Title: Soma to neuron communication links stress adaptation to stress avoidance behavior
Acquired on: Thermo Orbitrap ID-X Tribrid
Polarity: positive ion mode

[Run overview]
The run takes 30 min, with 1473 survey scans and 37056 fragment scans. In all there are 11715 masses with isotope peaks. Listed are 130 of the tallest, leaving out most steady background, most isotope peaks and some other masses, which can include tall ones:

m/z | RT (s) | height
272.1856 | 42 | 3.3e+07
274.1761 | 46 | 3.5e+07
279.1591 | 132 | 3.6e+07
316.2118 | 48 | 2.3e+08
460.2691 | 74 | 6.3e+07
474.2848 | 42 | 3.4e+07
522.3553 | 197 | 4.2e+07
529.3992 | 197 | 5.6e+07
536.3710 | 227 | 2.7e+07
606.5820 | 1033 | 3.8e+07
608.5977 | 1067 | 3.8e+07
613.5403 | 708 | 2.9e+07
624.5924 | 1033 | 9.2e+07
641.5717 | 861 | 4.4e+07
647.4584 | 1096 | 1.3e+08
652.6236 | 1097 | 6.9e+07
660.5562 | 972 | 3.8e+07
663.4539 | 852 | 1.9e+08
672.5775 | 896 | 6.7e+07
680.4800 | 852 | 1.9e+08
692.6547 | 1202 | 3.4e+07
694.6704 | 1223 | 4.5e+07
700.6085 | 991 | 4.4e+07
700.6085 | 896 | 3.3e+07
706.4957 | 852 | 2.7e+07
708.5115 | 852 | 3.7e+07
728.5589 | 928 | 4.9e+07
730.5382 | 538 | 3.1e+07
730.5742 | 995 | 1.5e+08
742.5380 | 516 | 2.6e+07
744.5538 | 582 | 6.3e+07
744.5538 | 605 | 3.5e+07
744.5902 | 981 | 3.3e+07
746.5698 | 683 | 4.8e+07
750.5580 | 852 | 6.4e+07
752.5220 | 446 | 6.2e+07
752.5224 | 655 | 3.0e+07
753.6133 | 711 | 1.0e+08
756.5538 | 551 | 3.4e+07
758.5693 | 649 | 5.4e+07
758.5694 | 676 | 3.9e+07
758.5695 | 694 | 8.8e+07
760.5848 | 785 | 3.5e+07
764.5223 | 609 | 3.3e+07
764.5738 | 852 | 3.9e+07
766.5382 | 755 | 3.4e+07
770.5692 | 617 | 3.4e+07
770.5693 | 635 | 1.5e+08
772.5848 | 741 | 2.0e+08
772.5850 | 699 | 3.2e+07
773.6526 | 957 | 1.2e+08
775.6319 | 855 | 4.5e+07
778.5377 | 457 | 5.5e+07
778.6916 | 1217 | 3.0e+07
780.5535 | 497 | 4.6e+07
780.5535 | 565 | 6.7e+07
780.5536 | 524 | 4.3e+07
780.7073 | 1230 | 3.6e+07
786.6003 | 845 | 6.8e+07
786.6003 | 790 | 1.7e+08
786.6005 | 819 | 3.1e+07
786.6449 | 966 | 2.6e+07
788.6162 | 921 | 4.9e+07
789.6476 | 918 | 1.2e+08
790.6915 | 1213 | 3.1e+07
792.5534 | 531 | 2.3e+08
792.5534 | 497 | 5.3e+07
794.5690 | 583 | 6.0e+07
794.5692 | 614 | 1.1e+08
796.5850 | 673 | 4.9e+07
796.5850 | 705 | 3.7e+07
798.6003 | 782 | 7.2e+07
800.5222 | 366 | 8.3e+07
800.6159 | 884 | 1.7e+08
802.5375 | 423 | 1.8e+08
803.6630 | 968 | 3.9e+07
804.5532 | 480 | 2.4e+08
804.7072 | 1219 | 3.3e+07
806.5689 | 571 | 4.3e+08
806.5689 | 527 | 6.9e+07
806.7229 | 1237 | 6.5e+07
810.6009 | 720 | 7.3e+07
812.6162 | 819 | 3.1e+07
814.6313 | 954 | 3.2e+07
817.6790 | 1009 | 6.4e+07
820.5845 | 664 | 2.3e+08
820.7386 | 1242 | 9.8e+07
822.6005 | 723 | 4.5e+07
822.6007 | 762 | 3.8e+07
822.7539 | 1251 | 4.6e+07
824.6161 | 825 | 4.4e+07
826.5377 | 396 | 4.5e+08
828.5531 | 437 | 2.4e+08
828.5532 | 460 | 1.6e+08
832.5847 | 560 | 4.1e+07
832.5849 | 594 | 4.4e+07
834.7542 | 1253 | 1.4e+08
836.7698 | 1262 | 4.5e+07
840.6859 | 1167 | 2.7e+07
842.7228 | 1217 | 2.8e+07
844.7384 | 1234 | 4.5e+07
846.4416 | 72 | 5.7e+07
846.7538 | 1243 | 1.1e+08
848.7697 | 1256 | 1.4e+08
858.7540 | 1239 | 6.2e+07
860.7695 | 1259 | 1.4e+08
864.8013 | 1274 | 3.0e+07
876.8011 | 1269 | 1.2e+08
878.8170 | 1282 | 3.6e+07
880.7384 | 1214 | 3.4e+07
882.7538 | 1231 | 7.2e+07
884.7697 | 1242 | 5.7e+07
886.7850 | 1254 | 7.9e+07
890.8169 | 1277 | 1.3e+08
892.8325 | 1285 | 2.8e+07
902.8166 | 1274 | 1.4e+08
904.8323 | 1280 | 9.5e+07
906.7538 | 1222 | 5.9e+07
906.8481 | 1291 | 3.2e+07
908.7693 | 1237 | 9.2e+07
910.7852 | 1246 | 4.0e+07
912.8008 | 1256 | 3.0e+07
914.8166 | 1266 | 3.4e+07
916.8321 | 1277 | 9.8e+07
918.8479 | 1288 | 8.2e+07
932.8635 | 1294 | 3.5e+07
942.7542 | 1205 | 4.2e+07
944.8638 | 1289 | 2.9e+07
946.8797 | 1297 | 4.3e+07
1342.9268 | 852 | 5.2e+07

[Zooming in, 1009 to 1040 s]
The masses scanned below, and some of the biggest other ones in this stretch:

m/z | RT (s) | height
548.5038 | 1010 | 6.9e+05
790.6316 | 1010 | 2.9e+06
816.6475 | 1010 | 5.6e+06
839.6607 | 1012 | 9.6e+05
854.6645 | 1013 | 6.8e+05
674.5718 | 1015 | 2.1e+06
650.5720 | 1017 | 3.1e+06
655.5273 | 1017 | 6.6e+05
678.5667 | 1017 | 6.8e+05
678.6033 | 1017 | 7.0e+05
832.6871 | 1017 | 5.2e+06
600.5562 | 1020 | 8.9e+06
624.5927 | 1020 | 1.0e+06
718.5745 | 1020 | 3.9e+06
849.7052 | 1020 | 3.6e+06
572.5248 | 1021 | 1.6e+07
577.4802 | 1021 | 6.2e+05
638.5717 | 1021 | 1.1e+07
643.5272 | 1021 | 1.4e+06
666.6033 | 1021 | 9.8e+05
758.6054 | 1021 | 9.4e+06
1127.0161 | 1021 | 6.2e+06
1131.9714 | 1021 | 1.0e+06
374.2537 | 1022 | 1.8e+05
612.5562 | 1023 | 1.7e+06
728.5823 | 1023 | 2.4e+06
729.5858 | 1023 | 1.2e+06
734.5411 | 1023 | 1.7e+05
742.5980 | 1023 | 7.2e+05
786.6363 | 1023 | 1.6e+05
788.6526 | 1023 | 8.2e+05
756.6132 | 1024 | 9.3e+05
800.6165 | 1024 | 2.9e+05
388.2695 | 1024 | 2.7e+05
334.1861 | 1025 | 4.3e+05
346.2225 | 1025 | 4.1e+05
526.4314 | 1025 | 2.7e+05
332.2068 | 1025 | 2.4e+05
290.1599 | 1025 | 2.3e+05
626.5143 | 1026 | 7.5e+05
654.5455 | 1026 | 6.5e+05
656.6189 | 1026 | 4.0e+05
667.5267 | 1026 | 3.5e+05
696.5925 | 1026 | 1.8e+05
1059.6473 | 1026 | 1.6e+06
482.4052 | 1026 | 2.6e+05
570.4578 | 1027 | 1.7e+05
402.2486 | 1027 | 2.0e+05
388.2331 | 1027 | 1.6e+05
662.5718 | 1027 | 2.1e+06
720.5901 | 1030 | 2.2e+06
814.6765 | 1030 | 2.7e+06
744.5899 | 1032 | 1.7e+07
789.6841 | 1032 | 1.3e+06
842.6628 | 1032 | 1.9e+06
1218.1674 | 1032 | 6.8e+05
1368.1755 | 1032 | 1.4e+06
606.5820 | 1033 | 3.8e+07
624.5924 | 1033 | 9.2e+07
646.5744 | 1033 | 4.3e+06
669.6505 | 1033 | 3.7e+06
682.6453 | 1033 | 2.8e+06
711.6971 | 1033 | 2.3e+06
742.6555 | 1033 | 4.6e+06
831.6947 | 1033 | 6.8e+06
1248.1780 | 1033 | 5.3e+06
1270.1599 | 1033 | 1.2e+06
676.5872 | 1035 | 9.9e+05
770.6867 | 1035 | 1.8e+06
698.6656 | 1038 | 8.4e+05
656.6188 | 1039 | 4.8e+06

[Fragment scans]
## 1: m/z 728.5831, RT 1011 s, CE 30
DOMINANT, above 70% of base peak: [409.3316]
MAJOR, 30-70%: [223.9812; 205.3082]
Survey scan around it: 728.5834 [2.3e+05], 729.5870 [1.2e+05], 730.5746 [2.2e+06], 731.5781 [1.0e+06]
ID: Ion formula probably C45H78NO6+.
Peak assignments:
  m/z 409.3316 C25H45O4+

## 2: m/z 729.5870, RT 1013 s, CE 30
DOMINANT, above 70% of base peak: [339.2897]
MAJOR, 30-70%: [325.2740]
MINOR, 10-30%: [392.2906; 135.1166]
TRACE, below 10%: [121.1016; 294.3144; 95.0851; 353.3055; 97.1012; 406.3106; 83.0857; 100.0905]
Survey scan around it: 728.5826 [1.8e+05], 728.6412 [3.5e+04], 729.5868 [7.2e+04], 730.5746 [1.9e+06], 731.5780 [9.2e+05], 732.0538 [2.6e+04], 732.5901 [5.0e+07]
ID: Ion formula probably C45H78NO6+.

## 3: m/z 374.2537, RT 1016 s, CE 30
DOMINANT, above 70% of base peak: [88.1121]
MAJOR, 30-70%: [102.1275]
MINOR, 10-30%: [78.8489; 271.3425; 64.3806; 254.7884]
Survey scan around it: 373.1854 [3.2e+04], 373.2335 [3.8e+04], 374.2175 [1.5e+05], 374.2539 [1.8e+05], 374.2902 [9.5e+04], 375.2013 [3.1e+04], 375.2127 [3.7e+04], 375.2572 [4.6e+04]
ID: Ion formula probably C19H36NO6+. A better scan would help confirm this. (p = 0.86) The spectrum may be mixed.
Peak assignments:
  m/z 88.1121 C5H14N+
  m/z 102.1275 C6H16N+

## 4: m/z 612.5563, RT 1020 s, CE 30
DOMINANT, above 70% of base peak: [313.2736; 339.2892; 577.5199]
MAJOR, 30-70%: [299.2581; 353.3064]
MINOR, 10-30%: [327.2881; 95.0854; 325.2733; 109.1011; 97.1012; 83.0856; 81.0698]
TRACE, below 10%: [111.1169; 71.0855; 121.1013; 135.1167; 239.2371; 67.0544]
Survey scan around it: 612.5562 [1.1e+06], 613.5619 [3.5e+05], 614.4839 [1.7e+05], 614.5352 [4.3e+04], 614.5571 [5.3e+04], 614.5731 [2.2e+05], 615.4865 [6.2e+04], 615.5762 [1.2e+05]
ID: Level 3: DG 34:1 | C37H70O5 | [M+NH4]+.
Peak assignments:
  m/z 67.0544 C5H7+
  m/z 71.0855 C5H11+
  m/z 81.0698 C6H9+
  m/z 83.0856 C6H11+
  m/z 95.0854 C7H11+
  m/z 97.1012 C7H13+
  m/z 109.1011 C8H13+
  m/z 111.1169 C8H15+
  m/z 121.1013 C9H13+
  m/z 135.1167 C10H15+
  m/z 239.2371 C16H31O+
  m/z 299.2581 C18H35O3+
  m/z 313.2736 C19H37O3+
  m/z 325.2733 C20H37O3+
  m/z 327.2881 C20H39O3+
  m/z 339.2892 C21H39O3+

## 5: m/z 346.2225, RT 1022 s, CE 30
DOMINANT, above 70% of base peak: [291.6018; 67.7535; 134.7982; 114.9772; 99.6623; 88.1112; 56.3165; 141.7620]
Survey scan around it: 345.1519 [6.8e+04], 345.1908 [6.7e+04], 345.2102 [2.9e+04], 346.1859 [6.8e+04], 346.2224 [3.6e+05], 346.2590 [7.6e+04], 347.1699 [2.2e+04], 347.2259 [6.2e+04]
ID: Ion formula probably C17H32NO6+. A better scan would help confirm this. Much of the strong signal is not assigned to this ion.

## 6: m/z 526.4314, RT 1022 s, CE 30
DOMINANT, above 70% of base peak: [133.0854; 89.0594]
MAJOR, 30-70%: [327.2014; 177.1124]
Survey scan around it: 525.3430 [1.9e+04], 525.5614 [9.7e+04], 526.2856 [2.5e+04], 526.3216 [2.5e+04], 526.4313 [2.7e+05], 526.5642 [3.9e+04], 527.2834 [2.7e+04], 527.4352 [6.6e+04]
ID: Ion C27H60NO8+, likely [M+NH4]+ of C27H56O8; structure open. (p = 0.99). Class: Organooxygen compounds.
Candidates for C27H56O8 [M+NH4]+, with the chance of each:
  CCCCCCCCCCCCCOCCOCCOCCOCCOCCOCCOCCO: 0.19
  CCCCCCCCCCCC(C)OCCOCCOCCOCCOCCOCCOCCO (in silico): 0.10
  something else: 0.71
Peak assignments:
  m/z 327.2014 C14H31O8+

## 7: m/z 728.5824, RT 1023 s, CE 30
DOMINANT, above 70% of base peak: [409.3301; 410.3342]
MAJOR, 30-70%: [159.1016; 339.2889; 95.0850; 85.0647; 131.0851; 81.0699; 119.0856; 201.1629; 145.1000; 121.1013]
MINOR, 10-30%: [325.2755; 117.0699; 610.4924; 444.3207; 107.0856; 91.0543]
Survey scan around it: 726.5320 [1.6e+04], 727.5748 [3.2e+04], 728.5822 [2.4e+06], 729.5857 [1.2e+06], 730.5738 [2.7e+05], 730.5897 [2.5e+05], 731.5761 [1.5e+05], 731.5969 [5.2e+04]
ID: The ion is C45H78NO6+. (p = 0.95). Class: Glycerolipids.
Peak assignments:
  m/z 81.0699 C6H9+
  m/z 85.0647 C5H9O+
  m/z 91.0543 C7H7+
  m/z 95.0850 C7H11+
  m/z 107.0856 C8H11+
  m/z 117.0699 C9H9+
  m/z 119.0856 C9H11+
  m/z 121.1013 C9H13+
  m/z 131.0851 C10H11+
  m/z 145.1000 C11H13+
  m/z 159.1016 C8H15O3+
  m/z 201.1629 C15H21+
  m/z 325.2755 C23H35N+•
  m/z 339.2889 C21H39O3+
  m/z 409.3301 C25H45O4+

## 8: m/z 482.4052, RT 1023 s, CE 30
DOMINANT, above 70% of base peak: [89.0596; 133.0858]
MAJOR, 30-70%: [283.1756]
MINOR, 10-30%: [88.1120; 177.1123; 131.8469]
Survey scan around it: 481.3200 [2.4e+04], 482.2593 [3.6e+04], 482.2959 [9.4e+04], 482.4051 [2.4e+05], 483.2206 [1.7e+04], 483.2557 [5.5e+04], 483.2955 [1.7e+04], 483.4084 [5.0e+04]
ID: The ion is C25H56NO7+. (p = 0.98). Class: Organooxygen compounds.
Peak assignments:
  m/z 283.1756 C12H27O7+

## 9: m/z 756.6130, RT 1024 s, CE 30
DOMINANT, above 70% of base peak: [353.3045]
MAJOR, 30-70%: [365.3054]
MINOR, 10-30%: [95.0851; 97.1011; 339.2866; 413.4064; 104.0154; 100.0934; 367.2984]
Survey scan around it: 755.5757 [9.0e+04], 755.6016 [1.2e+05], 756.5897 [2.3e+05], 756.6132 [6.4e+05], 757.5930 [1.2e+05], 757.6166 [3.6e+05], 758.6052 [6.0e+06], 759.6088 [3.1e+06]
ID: Formula candidates: C47H82NO6+, score 0.77. The first would be C47H78O6 as [M+NH4]+. Under C47H82NO6+: assigned ions: 367.2984 C26H39O+, 365.3054 C23H41O3+, 353.3045 C22H41O3+, 97.1011 C7H13+, 95.0851 C7H11+.

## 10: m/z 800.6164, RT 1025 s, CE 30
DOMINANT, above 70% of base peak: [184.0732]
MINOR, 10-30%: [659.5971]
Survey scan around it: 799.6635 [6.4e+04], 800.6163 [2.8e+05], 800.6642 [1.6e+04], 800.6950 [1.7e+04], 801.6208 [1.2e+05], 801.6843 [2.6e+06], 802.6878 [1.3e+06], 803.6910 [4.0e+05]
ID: The ion is C45H87NO8P+. (p = 0.98). Class: Glycerophospholipids.
Peak assignments:
  m/z 184.0732 C5H15NO4P+
  m/z 659.5971 C43H79O4+

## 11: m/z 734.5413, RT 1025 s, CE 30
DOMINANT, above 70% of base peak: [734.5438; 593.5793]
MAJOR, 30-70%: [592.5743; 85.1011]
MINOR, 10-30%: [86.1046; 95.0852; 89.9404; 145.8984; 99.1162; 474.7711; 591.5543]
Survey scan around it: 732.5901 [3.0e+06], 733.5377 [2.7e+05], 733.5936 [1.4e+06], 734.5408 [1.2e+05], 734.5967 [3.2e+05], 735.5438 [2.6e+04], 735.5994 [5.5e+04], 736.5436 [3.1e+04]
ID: By mass alone: 99.1162 C7H15+, 95.0852 C7H11+, 85.1011 C6H13+. The spectrum may be mixed.

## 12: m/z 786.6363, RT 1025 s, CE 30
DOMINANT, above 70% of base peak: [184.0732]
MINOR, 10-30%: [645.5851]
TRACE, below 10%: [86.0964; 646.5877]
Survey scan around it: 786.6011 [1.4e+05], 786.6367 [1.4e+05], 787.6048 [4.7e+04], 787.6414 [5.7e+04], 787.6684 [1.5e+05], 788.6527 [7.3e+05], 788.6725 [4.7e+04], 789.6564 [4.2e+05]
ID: Ion C45H89NO7P+, likely [M+H]+ of C45H88NO7P; structure open. (p = 0.90). Class: Glycerophospholipids.
Peak assignments:
  m/z 86.0964 C5H12N+
  m/z 184.0732 C5H15NO4P+

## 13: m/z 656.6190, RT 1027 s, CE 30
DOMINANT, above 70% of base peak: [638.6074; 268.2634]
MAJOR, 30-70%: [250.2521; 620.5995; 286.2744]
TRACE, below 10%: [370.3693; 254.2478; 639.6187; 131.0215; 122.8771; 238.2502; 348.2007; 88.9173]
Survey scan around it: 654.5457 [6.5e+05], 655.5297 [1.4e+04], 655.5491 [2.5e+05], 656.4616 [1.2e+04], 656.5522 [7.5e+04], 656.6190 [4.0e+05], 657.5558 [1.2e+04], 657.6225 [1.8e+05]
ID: Lipid Cer 40:0;O4 (C40H81NO5, [M+H]+); chains and positions are not fixed. (p = 0.96).
Peak assignments:
  m/z 250.2521 C17H32N+
  m/z 254.2478 C16H32NO+
  m/z 268.2634 C17H34NO+
  m/z 286.2744 C17H36NO2+
  m/z 638.6074 C40H80NO4+ (loss of H2O)

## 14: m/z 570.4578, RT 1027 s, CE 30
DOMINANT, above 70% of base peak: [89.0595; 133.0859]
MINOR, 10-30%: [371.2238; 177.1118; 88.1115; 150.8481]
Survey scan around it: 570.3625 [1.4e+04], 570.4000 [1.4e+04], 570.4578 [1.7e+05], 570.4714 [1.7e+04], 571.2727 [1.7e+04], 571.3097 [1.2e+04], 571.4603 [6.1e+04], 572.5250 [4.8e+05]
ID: Ion C29H64NO9+, likely [M+NH4]+ of C29H60O9; structure open. (p = 0.94). Class: Organooxygen compounds.
Candidates for C29H60O9 [M+NH4]+, with the chance of each:
  CCCCCCCCCCCC(C)OCCOCCOCCOCCOCCOCCOCCOCCO: 0.26
  CCCCCCCCCCCCCOCCOCCOCCOCCOCCOCCOCCOCCO: 0.14
  CCCCCCCCCCC(CC)OCCOCCOCCOCCOCCOCCOCCOCCO (in silico): 0.04
  CCCCCCC(CCCCCC)OCCOCCOCCOCCOCCOCCOCCOCCO (in silico): 0.03
  something else: 0.53
Peak assignments:
  m/z 89.0595 C4H9O2+
  m/z 133.0859 C6H13O3+
  m/z 177.1118 C8H17O4+

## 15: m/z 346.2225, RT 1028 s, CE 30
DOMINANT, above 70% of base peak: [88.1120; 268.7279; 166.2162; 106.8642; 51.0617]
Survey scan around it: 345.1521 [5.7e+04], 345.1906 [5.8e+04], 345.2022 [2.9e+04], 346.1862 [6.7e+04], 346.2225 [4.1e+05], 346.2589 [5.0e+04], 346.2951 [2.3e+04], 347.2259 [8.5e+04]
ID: Ion formula probably C17H32NO6+. A better scan would help confirm this. Much of the strong signal is not assigned to this ion.

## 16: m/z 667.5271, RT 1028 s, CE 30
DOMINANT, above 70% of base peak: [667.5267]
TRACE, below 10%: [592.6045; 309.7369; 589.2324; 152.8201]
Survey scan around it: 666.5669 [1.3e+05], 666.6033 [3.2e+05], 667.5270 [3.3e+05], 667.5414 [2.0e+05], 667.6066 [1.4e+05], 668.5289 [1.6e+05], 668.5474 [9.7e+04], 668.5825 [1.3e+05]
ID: The ion is C41H72NaO5+. Another ion of the same compound would help confirm this. The spectrum may be mixed.

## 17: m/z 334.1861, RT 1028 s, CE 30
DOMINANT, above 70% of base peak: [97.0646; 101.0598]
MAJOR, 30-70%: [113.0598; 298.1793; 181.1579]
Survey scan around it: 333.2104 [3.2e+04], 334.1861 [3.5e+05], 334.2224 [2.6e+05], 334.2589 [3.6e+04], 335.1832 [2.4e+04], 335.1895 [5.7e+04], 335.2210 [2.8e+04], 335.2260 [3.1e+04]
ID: Ion formula probably C15H28NO7+. A better scan would help confirm this. (p = 0.83).
Peak assignments:
  m/z 97.0646 C6H9O+
  m/z 101.0598 C5H9O2+
  m/z 113.0598 C6H9O2+
  m/z 181.1579 C12H21O+

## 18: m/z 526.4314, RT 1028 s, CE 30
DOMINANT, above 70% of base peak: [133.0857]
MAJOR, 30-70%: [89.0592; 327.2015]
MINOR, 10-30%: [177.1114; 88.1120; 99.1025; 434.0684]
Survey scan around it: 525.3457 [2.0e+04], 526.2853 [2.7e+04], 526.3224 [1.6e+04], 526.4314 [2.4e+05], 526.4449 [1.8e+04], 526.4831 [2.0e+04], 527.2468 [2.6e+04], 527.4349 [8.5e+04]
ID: The ion is C27H60NO8+. (p = 0.99). Class: Organooxygen compounds.
Peak assignments:
  m/z 327.2015 C14H31O8+

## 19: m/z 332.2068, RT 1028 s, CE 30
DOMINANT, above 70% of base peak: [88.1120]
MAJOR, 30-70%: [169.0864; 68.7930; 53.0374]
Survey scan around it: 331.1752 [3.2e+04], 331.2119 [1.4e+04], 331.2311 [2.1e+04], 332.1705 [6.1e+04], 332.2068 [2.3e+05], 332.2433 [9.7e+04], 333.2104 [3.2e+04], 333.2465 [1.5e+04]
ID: Ion formula probably C16H30NO6+. A better scan would help confirm this. (p = 0.72).
Peak assignments:
  m/z 88.1120 C5H14N+
  m/z 169.0864 C9H13O3+

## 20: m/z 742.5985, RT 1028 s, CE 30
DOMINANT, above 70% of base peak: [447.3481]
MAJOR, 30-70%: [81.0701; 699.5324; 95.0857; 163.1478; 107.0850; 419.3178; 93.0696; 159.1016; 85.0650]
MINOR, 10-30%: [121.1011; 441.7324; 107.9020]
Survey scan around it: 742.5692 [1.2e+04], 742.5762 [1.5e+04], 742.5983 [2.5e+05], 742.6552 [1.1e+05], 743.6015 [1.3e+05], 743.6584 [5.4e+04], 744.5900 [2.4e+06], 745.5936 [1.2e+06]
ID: Ion formula probably C46H80NO6+. (p = 0.62).
Peak assignments:
  m/z 81.0701 C6H9+
  m/z 85.0650 C5H9O+
  m/z 93.0696 C7H9+
  m/z 95.0857 C7H11+
  m/z 107.0850 C8H11+
  m/z 121.1011 C9H13+
  m/z 159.1016 C8H15O3+
  m/z 163.1478 C12H19+

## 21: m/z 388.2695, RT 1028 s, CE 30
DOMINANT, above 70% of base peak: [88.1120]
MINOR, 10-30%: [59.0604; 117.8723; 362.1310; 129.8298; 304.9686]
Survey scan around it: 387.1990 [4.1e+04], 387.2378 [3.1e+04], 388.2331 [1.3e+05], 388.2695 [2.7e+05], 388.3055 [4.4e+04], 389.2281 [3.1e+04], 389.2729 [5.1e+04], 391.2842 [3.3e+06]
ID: By mass alone: 88.1120 C5H14N+, 59.0604 C2H7N2+. Formula candidates: C20H38NO6+, score 0.15.

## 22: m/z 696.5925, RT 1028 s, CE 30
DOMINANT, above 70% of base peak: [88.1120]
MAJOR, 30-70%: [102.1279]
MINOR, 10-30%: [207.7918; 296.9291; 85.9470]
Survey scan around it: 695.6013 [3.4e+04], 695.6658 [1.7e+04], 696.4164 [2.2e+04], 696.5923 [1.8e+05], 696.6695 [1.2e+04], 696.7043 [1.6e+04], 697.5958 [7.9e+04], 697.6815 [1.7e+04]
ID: By mass alone: 102.1279 C6H16N+, 88.1120 C5H14N+. Formula candidates: C45H78NO4+, score 0.57.

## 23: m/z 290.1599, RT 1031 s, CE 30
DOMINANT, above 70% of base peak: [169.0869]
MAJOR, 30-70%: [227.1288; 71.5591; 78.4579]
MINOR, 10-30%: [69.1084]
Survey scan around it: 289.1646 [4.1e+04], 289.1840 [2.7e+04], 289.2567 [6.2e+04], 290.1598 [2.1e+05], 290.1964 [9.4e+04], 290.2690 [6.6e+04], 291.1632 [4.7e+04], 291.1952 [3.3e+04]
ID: The ion is C13H24NO6+. A better scan would help confirm this.

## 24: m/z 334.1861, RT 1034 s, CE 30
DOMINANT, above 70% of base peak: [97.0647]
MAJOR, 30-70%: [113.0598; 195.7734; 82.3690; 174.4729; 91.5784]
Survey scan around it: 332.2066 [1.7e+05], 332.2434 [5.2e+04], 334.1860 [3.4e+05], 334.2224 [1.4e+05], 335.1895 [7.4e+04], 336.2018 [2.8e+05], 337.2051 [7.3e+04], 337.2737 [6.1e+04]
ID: The ion is C15H28NO7+. A better scan would help confirm this. Much of the strong signal is not assigned to this ion.

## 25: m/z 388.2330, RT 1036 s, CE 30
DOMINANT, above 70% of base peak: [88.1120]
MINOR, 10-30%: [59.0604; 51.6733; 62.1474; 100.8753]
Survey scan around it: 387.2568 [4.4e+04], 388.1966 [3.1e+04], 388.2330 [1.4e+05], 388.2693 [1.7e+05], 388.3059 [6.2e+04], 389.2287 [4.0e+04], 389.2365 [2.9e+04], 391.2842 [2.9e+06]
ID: Ion formula probably C19H34NO7+. Another ion of the same compound would help confirm this. (p = 0.70) The spectrum may be mixed.
Peak assignments:
  m/z 88.1120 C5H14N+

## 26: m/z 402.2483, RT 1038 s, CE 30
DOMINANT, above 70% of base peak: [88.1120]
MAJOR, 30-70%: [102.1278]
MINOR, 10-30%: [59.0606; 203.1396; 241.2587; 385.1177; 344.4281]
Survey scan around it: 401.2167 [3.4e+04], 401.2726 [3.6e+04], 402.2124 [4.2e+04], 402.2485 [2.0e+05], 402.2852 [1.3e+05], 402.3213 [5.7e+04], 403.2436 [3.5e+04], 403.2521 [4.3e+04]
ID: By mass alone: 102.1278 C6H16N+, 88.1120 C5H14N+, 59.0606 C2H7N2+. The spectrum may be mixed.

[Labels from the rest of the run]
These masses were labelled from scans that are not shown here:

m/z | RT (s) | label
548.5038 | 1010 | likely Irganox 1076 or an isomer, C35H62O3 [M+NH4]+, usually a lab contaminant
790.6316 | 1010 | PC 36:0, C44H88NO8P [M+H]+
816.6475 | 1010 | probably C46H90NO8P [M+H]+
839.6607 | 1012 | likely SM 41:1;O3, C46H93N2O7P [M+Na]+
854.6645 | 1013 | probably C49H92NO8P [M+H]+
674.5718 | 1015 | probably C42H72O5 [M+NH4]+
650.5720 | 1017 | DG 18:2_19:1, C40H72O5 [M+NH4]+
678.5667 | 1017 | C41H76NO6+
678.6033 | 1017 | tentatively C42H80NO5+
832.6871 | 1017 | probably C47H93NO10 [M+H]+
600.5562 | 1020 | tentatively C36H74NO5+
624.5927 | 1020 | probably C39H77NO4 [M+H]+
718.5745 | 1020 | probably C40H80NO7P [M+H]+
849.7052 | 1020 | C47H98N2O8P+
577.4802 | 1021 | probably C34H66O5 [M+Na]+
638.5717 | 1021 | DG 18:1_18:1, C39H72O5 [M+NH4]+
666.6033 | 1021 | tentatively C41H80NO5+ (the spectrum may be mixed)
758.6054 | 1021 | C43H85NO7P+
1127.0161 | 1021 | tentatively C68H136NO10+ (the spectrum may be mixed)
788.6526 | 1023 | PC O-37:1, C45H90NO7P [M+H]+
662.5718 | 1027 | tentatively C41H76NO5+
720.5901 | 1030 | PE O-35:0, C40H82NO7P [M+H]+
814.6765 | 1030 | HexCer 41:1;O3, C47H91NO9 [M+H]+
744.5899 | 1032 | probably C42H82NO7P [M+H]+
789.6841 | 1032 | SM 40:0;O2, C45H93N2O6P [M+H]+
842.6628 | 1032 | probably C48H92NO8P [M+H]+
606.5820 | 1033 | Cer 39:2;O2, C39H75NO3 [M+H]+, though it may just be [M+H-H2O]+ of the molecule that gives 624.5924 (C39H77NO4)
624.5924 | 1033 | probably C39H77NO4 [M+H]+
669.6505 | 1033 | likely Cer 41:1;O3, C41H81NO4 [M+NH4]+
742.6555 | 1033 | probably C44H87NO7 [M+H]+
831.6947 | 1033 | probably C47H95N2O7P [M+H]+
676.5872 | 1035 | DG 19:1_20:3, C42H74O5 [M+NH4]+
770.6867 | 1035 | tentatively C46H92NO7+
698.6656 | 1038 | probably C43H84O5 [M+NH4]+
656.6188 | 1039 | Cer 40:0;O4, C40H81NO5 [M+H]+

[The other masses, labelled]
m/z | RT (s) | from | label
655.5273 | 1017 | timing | probably [M+Na]+ of the molecule that gives 650.5720 (DG 18:2_19:1)
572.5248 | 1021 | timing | probably [M+NH4]+ of the molecule that gives 577.4802 (C34H66O5)
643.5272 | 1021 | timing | probably [M+Na]+ of the molecule that gives 638.5717 (DG 18:1_18:1)
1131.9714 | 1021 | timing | probably [2M+Na]+ of the molecule that gives 577.4802 (C34H66O5)
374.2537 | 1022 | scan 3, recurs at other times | tentatively C19H36NO6+ (the spectrum may be mixed) (perhaps background, or a peak's tail)
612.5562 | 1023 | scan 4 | DG 34:1, C37H70O5 [M+NH4]+
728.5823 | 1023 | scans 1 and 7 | tentatively C45H78NO6+
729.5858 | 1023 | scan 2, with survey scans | probably an isotope peak of 728.5823
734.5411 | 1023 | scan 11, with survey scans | probably an isotope peak of 733.5375
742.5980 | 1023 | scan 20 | tentatively C46H80NO6+
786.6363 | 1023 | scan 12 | probably C45H88NO7P [M+H]+
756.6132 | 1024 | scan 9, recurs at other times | not assigned (perhaps background, or a peak's tail)
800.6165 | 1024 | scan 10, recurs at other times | C45H87NO8P+ (perhaps background, or a peak's tail)
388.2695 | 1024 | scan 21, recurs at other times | not assigned (perhaps background, or a peak's tail)
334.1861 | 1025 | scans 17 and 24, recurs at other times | tentatively C15H28NO7+ (perhaps background, or a peak's tail)
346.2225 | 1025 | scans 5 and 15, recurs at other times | tentatively C17H32NO6+ (the spectrum may be mixed) (perhaps background, or a peak's tail)
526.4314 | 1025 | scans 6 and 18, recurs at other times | probably C27H56O8 [M+NH4]+ (perhaps background, or a peak's tail)
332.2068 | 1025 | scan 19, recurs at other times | tentatively C16H30NO6+ (perhaps background, or a peak's tail)
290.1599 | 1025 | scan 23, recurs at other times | probably C13H24NO6+ (perhaps background, or a peak's tail)
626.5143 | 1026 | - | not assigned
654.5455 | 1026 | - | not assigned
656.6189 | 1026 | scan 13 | Cer 40:0;O4, C40H81NO5 [M+H]+
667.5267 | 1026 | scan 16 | probably C41H72NaO5+ (the spectrum may be mixed)
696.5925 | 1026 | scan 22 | not assigned
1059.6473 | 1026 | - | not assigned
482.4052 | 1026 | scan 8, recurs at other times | C25H56NO7+ (perhaps background, or a peak's tail)
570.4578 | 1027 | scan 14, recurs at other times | probably C29H60O9 [M+NH4]+ (perhaps background, or a peak's tail)
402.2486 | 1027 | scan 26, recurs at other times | not assigned (perhaps background, or a peak's tail)
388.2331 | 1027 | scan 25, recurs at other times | tentatively C19H34NO7+ (the spectrum may be mixed) (perhaps background, or a peak's tail)
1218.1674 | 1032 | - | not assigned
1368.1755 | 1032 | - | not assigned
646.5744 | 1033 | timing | probably [M+Na]+ of the molecule that gives 624.5924 (C39H77NO4)
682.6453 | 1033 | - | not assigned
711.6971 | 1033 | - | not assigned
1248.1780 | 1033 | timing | probably [2M+H]+ of the molecule that gives 624.5924 (C39H77NO4)
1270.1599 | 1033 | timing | probably [2M+Na]+ of the molecule that gives 624.5924 (C39H77NO4)

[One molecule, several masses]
- At 1017 s, 2 masses probably come from one molecule, DG 18:2_19:1 (C40H72O5): 650.5720 [M+NH4]+ and 655.5273 [M+Na]+.
- At 1021 s, 2 masses probably come from one molecule, DG 18:1_18:1 (C39H72O5): 638.5717 [M+NH4]+ and 643.5272 [M+Na]+.
- At 1021 s, 3 masses probably come from one molecule, C34H66O5: 577.4802 [M+Na]+, 572.5248 [M+NH4]+ and 1131.9714 [2M+Na]+.
- At 1033 s, 4 masses probably come from one molecule, C39H77NO4: 624.5924 [M+H]+, 646.5744 [M+Na]+, 1248.1780 [2M+H]+ and 1270.1599 [2M+Na]+.